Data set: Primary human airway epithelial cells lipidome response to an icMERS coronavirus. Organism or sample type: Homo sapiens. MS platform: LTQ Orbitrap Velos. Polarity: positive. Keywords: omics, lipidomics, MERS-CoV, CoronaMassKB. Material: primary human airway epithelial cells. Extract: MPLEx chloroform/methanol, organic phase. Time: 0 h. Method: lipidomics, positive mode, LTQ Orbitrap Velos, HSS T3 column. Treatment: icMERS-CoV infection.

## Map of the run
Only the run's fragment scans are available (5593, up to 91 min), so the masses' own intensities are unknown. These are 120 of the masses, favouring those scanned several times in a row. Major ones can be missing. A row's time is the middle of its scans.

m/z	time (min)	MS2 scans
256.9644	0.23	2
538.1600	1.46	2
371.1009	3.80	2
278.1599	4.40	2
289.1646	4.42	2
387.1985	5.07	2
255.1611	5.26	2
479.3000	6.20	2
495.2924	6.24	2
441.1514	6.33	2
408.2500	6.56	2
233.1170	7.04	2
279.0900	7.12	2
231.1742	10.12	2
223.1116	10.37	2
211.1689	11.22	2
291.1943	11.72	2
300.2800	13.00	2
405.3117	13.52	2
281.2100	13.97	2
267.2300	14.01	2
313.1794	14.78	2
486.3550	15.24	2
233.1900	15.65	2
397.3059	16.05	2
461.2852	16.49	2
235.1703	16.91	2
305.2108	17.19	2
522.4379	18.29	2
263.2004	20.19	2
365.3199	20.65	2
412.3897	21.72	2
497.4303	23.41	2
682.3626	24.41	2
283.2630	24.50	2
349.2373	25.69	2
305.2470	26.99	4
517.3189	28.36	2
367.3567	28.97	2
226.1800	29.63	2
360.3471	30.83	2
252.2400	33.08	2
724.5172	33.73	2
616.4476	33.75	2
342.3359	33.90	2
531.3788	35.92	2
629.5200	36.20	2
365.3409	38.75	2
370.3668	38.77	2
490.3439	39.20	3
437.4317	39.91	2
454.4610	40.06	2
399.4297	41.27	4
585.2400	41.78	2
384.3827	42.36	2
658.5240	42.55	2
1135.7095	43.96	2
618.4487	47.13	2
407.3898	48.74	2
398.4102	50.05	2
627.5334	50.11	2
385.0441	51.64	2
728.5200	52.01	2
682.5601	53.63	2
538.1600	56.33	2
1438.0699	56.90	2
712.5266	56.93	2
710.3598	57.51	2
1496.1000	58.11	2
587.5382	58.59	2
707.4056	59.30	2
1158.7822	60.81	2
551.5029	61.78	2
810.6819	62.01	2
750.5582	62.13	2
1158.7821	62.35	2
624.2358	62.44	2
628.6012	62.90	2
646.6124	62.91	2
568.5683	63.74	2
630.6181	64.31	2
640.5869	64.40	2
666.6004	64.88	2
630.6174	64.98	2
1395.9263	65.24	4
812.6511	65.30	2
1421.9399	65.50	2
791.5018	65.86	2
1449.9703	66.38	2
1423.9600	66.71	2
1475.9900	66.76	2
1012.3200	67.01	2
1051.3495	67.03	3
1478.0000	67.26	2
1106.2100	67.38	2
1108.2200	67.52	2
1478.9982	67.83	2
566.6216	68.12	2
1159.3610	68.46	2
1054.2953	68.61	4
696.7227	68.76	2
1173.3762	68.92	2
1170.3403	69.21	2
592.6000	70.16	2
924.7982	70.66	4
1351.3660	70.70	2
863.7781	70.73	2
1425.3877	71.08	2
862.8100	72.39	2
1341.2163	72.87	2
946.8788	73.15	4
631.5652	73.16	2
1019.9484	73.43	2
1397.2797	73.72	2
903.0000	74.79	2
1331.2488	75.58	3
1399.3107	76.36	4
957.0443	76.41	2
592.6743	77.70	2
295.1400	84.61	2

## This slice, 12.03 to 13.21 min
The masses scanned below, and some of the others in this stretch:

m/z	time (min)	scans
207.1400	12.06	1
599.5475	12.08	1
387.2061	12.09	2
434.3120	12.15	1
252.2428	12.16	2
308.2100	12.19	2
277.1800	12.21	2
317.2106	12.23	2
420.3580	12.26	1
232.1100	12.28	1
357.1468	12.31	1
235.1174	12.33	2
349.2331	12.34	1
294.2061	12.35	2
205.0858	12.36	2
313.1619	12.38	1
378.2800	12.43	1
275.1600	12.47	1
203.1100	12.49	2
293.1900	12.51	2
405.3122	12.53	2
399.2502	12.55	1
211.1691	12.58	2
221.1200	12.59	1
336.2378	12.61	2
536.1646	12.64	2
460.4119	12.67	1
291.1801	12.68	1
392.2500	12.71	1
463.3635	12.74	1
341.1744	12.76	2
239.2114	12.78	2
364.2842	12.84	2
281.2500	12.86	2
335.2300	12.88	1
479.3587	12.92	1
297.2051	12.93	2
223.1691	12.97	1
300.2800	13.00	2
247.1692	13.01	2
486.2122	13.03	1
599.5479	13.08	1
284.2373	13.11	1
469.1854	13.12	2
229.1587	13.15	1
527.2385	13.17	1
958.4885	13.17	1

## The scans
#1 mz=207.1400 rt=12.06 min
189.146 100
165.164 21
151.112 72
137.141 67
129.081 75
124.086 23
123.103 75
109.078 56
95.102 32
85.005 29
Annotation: Low-mass fragments fit 151.112 C10H15O+.

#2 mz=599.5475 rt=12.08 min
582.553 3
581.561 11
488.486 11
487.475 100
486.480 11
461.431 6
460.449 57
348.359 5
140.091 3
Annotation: Tentative formulas, best first: C39H71N2O2+, score 0.08.

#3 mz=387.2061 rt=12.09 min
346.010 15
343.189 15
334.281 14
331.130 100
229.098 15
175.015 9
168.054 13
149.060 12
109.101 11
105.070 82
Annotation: Low-mass fragments fit 109.101 C8H13+, 105.070 C8H9+.

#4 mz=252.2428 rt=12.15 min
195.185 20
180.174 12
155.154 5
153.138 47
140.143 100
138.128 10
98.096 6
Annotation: Likely formula C15H29N3 ([M+H]+, ion C15H30N3+). Confidence 0.98.
Fragment ions: 195.185 = C12H23N2+ (C3H7N lost) | 180.174 = C12H22N+ (C3H8N2 lost) | 155.154 = C9H19N2+ (C6H11N lost) | 153.138 = C9H17N2+ (C6H13N lost) | 140.143 = C9H18N+ (C6H12N2 lost) | 138.128 = C9H16N+ (C6H14N2 lost) | 98.096 = C6H12N+ (C9H18N2 lost)

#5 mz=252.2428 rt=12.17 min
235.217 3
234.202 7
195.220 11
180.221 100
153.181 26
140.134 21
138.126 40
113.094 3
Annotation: Composition C15H30N3+; not identified further. A better scan would help confirm this. Much of the strong signal is not assigned to this ion.

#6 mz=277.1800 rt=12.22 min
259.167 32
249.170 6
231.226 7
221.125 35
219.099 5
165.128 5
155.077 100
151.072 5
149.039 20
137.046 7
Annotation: Composition C17H25O3+; not identified further. A better scan would help confirm this. Much of the strong signal is not assigned to this ion.

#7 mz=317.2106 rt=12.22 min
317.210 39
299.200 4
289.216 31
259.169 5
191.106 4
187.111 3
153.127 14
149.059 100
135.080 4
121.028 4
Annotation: Composition C20H29O3+; not identified further. Confidence 0.99.
Fragment ions: 317.210 = C20H29O3+ precursor | 289.216 = C19H29O2+ (CO lost) | 259.169 = C17H23O2+ (C3H6O lost) | 153.127 = C10H17O+ (C10H12O2 lost) | 149.059 = C9H9O2+ (C11H20O lost) | 135.080 = C9H11O+ (C11H18O2 lost)

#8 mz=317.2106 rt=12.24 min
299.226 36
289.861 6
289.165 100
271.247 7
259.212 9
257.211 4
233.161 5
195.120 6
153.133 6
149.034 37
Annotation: Composition C20H29O3+; not identified further. A better scan would help confirm this. Much of the strong signal is not assigned to this ion.

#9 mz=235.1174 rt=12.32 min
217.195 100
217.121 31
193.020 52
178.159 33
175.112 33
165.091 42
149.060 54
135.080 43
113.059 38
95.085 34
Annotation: Low-mass fragments fit 95.085 C7H11+.

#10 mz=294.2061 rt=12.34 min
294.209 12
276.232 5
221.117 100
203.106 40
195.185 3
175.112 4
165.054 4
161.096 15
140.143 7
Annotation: Likely formula C17H24O3 ([M+NH4]+, ion C17H28NO3+). Confidence 0.81. Likely class: Benzene and substituted derivatives.
Fragment ions: 294.209 = C17H28NO3+ precursor | 221.117 = C13H17O3+ (C4H11N lost) | 175.112 = C12H15O+ (C5H13NO2 lost) | 161.096 = C11H13O+ (C6H15NO2 lost)

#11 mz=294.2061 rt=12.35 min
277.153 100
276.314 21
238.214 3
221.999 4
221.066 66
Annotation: Composition C17H28NO3+; not identified further. A better scan would help confirm this. Much of the strong signal is not assigned to this ion.

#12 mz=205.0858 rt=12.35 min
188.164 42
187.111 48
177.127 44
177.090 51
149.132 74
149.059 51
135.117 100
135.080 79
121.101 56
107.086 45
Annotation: Composition C12H13O3+; not identified further.

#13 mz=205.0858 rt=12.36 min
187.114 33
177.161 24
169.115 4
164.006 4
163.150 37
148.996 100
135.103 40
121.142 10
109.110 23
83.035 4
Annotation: Composition C12H13O3+; not identified further. A better scan would help confirm this. Much of the strong signal is not assigned to this ion.

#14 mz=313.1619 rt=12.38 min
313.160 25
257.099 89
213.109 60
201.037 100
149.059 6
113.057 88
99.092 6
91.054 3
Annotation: Likely formula C14H26O6 ([M+Na]+, ion C14H26NaO6+). Confidence 0.74.
Possible structures for C14H26O6 [M+Na]+ (probability): CC(C)(C)OC(=O)OCCCCOC(=O)OC(C)(C)C (in silico) 14% | something else 86%
Fragment ions: 313.160 = C14H26NaO6+ precursor | 257.099 = C10H18NaO6+ (C4H8 lost) | 213.109 = C9H18NaO4+ (C5H8O2 lost) | 201.037 = C6H10NaO6+ (C8H16 lost) | 149.059 = C9H9O2+ | 113.057 = C4H10NaO2+

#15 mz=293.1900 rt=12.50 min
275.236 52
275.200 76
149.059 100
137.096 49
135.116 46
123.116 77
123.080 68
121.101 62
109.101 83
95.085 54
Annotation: Low-mass fragments fit 135.116 C10H15+, 123.116 C9H15+, 123.080 C8H11O+, 121.101 C9H13+, 109.101 C8H13+, 95.085 C7H11+.

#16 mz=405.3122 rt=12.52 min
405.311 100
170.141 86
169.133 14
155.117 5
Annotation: Tentative formulas, best first: C24H41N2O3+, score 0.36.

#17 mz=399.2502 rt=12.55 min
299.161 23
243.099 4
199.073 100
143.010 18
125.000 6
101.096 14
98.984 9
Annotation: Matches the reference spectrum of Tri(butoxyethyl)phosphate. Formula C18H39O7P, ion [M+H]+, structure CCCCOCCOP(=O)(OCCOCCCC)OCCOCCCC. Compound class: Organic acids and derivatives / Organic phosphoric acids and derivatives.
Fragment ions: 299.161 = C12H28O6P+ (piece *OP(=O)(OCCOCCCC)OCCOCCCC) | 243.099 = C8H20O6P+ (C10H20O lost) | 199.073 = C6H16O5P+ | 143.010 = C2H8O5P+ | 125.000 = C2H6O4P+ | 101.096 = C6H13O+ (piece *CCOCCCC) | 98.984 = H4O4P+

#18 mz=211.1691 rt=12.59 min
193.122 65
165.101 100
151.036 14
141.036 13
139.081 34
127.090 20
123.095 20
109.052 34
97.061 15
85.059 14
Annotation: Composition C13H23O2+; not identified further. A better scan would help confirm this. Much of the strong signal is not assigned to this ion.

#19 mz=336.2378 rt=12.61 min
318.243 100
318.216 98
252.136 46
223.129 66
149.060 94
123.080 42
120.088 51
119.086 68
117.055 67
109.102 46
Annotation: Low-mass fragments fit 119.086 C9H11+, 117.055 C5H9O3+.

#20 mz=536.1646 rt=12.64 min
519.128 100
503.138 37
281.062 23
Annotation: Reads as siloxane background ion. A better scan would help confirm this. Confidence 0.93.

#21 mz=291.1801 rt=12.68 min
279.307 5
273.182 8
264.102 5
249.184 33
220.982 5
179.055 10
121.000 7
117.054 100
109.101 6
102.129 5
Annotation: Ion formula probably C14H27O6+. Another ion of the same compound would help confirm this. Confidence 0.69.
Fragment ions: 179.055 = C6H11O6+ (C8H16 lost) | 117.054 = C5H9O3+ (C9H18O3 lost) | 109.101 = C8H13+ (C6H14O6 lost)

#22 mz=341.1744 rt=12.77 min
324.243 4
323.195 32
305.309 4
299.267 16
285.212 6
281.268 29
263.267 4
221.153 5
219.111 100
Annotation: Composition C21H25O4+; not identified further. A better scan would help confirm this. Much of the strong signal is not assigned to this ion.

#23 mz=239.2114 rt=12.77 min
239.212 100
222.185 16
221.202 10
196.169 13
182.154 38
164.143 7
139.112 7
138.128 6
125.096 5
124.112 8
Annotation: Likely formula C14H26N2O ([M+H]+, ion C14H27N2O+). Confidence 0.71.
Fragment ions: 239.212 = C14H27N2O+ precursor | 222.185 = C14H24NO+ (NH3 lost) | 221.202 = C14H25N2+ (H2O lost) | 196.169 = C12H22NO+ (C2H5N lost) | 182.154 = C11H20NO+ (C3H7N lost) | 164.143 = C11H18N+ (C3H9NO lost) | 139.112 = C9H15O+ (C5H12N2 lost) | 138.128 = C9H16N+ (C5H11NO lost) | 125.096 = C8H13O+ (C6H14N2 lost) | 124.112 = C8H14N+ (C6H13NO lost)

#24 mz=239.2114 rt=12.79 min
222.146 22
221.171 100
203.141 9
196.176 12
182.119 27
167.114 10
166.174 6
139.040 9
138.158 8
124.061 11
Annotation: Composition C14H27N2O+; not identified further. A better scan would help confirm this. Much of the strong signal is not assigned to this ion.

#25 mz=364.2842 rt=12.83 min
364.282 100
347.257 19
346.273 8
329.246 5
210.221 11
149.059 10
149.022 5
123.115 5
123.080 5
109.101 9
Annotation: Composition C22H38NO3+; not identified further. Confidence 0.99.
Fragment ions: 364.282 = C22H38NO3+ precursor | 347.257 = C22H35O3+ (NH3 lost) | 346.273 = C22H36NO2+ (H2O lost) | 329.246 = C22H33O2+ (H2O + NH3 lost) | 210.221 = C14H28N+ (C8H10O3 lost) | 149.059 = C9H9O2+ | 123.080 = C8H11O+ | 109.101 = C8H13+

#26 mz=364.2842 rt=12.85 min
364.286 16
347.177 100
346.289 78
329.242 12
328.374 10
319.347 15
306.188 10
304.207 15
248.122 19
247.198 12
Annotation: Ion formula probably C22H38NO3+. Much of the strong signal is not assigned to this ion.

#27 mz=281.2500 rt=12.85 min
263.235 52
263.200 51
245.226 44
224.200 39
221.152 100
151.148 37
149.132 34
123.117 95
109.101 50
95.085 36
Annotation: Unknown.

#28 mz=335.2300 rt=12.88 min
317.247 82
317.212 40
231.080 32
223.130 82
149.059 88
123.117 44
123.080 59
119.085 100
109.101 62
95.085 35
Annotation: Low-mass fragments fit 123.117 C9H15+, 119.085 C9H11+, 109.101 C8H13+, 95.085 C7H11+.

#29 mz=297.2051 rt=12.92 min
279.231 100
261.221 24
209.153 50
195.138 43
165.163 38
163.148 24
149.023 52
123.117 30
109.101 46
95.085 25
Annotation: Neutral losses: C5H8O4 to 165.163. Low-mass fragments fit 165.163 C12H21+, 163.148 C12H19+, 123.117 C9H15+, 109.101 C8H13+, 95.085 C7H11+.

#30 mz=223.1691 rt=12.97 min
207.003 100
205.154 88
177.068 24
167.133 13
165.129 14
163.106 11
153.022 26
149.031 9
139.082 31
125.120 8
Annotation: Ion formula probably C14H23O2+. This spectrum alone may not be enough to confirm it. Much of the strong signal is not assigned to this ion.

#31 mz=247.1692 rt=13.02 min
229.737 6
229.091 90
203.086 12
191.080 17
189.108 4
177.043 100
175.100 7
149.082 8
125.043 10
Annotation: Composition C16H23O2+; not identified further. A better scan would help confirm this. Much of the strong signal is not assigned to this ion.

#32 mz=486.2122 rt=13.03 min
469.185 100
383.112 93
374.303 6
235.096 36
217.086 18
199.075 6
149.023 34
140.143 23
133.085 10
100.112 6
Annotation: Ion formula probably C26H32NO8+. Confidence 0.79.
Fragment ions: 469.185 = C26H29O8+ (NH3 lost) | 383.112 = C21H19O7+ (C5H13NO lost) | 235.096 = C13H15O4+ | 217.086 = C13H13O3+ | 199.075 = C13H11O2+ | 149.023 = C8H5O3+ | 133.085 = C6H13O3+

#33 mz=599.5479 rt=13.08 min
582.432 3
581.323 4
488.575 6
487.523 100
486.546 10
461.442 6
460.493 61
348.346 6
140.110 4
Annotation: Reads as inorganic or metal-containing ion. Confidence 0.80.

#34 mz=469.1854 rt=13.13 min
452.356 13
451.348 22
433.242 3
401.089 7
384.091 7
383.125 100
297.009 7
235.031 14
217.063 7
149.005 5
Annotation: Ion formula probably C26H29O8+. Another ion of the same compound would help confirm this.

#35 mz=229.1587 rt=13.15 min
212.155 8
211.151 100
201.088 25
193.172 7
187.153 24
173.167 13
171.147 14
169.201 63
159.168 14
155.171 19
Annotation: Ion formula probably C16H21O+. Another ion of the same compound would help confirm this. Much of the strong signal is not assigned to this ion.

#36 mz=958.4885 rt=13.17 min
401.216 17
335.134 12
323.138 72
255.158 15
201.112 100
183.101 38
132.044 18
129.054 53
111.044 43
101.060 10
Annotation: Low-mass fragments fit 129.054 C6H9O3+, 111.044 C6H7O2+, 101.060 C5H9O2+.

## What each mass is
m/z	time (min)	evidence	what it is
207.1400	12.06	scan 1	unknown
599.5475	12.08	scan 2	unknown
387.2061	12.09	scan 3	unknown
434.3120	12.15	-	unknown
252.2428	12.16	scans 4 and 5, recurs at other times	probably C15H29N3 [M+H]+ (perhaps background, or a peak's tail)
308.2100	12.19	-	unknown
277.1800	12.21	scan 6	probably C17H25O3+ (the spectrum may be mixed)
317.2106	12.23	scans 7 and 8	C20H29O3+
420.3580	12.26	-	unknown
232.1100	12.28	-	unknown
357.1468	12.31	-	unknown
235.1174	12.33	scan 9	unknown
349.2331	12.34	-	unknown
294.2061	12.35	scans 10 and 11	probably C17H24O3 [M+NH4]+
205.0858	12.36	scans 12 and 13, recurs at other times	probably C12H13O3+ (perhaps background, or a peak's tail)
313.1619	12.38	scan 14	probably C14H26O6 [M+Na]+
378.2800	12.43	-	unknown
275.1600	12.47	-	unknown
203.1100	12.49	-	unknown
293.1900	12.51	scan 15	unknown
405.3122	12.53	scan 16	unknown
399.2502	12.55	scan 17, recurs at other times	putatively Tri(butoxyethyl)phosphate, C18H39O7P [M+H]+, usually a lab contaminant (perhaps background, or a peak's tail)
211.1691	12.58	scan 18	probably C13H23O2+ (the spectrum may be mixed)
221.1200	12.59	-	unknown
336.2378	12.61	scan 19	unknown
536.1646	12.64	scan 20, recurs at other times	probably a siloxane background ion (perhaps background, or a peak's tail)
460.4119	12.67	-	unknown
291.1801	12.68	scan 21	tentatively C14H27O6+
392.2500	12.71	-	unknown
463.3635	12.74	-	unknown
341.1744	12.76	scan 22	probably C21H25O4+ (the spectrum may be mixed)
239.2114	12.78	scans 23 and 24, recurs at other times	probably C14H26N2O [M+H]+ (perhaps background, or a peak's tail)
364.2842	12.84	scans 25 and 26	C22H38NO3+
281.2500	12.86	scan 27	unknown
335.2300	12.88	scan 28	unknown
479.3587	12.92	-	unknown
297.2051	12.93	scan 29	unknown
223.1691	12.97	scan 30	tentatively C14H23O2+ (the spectrum may be mixed)
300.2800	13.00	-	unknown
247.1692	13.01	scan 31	probably C16H23O2+ (the spectrum may be mixed)
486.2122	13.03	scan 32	tentatively C26H32NO8+
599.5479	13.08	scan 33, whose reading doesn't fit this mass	unknown
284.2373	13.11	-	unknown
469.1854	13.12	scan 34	tentatively C26H29O8+
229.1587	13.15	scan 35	tentatively C16H21O+ (the spectrum may be mixed)
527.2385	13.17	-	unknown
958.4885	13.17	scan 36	unknown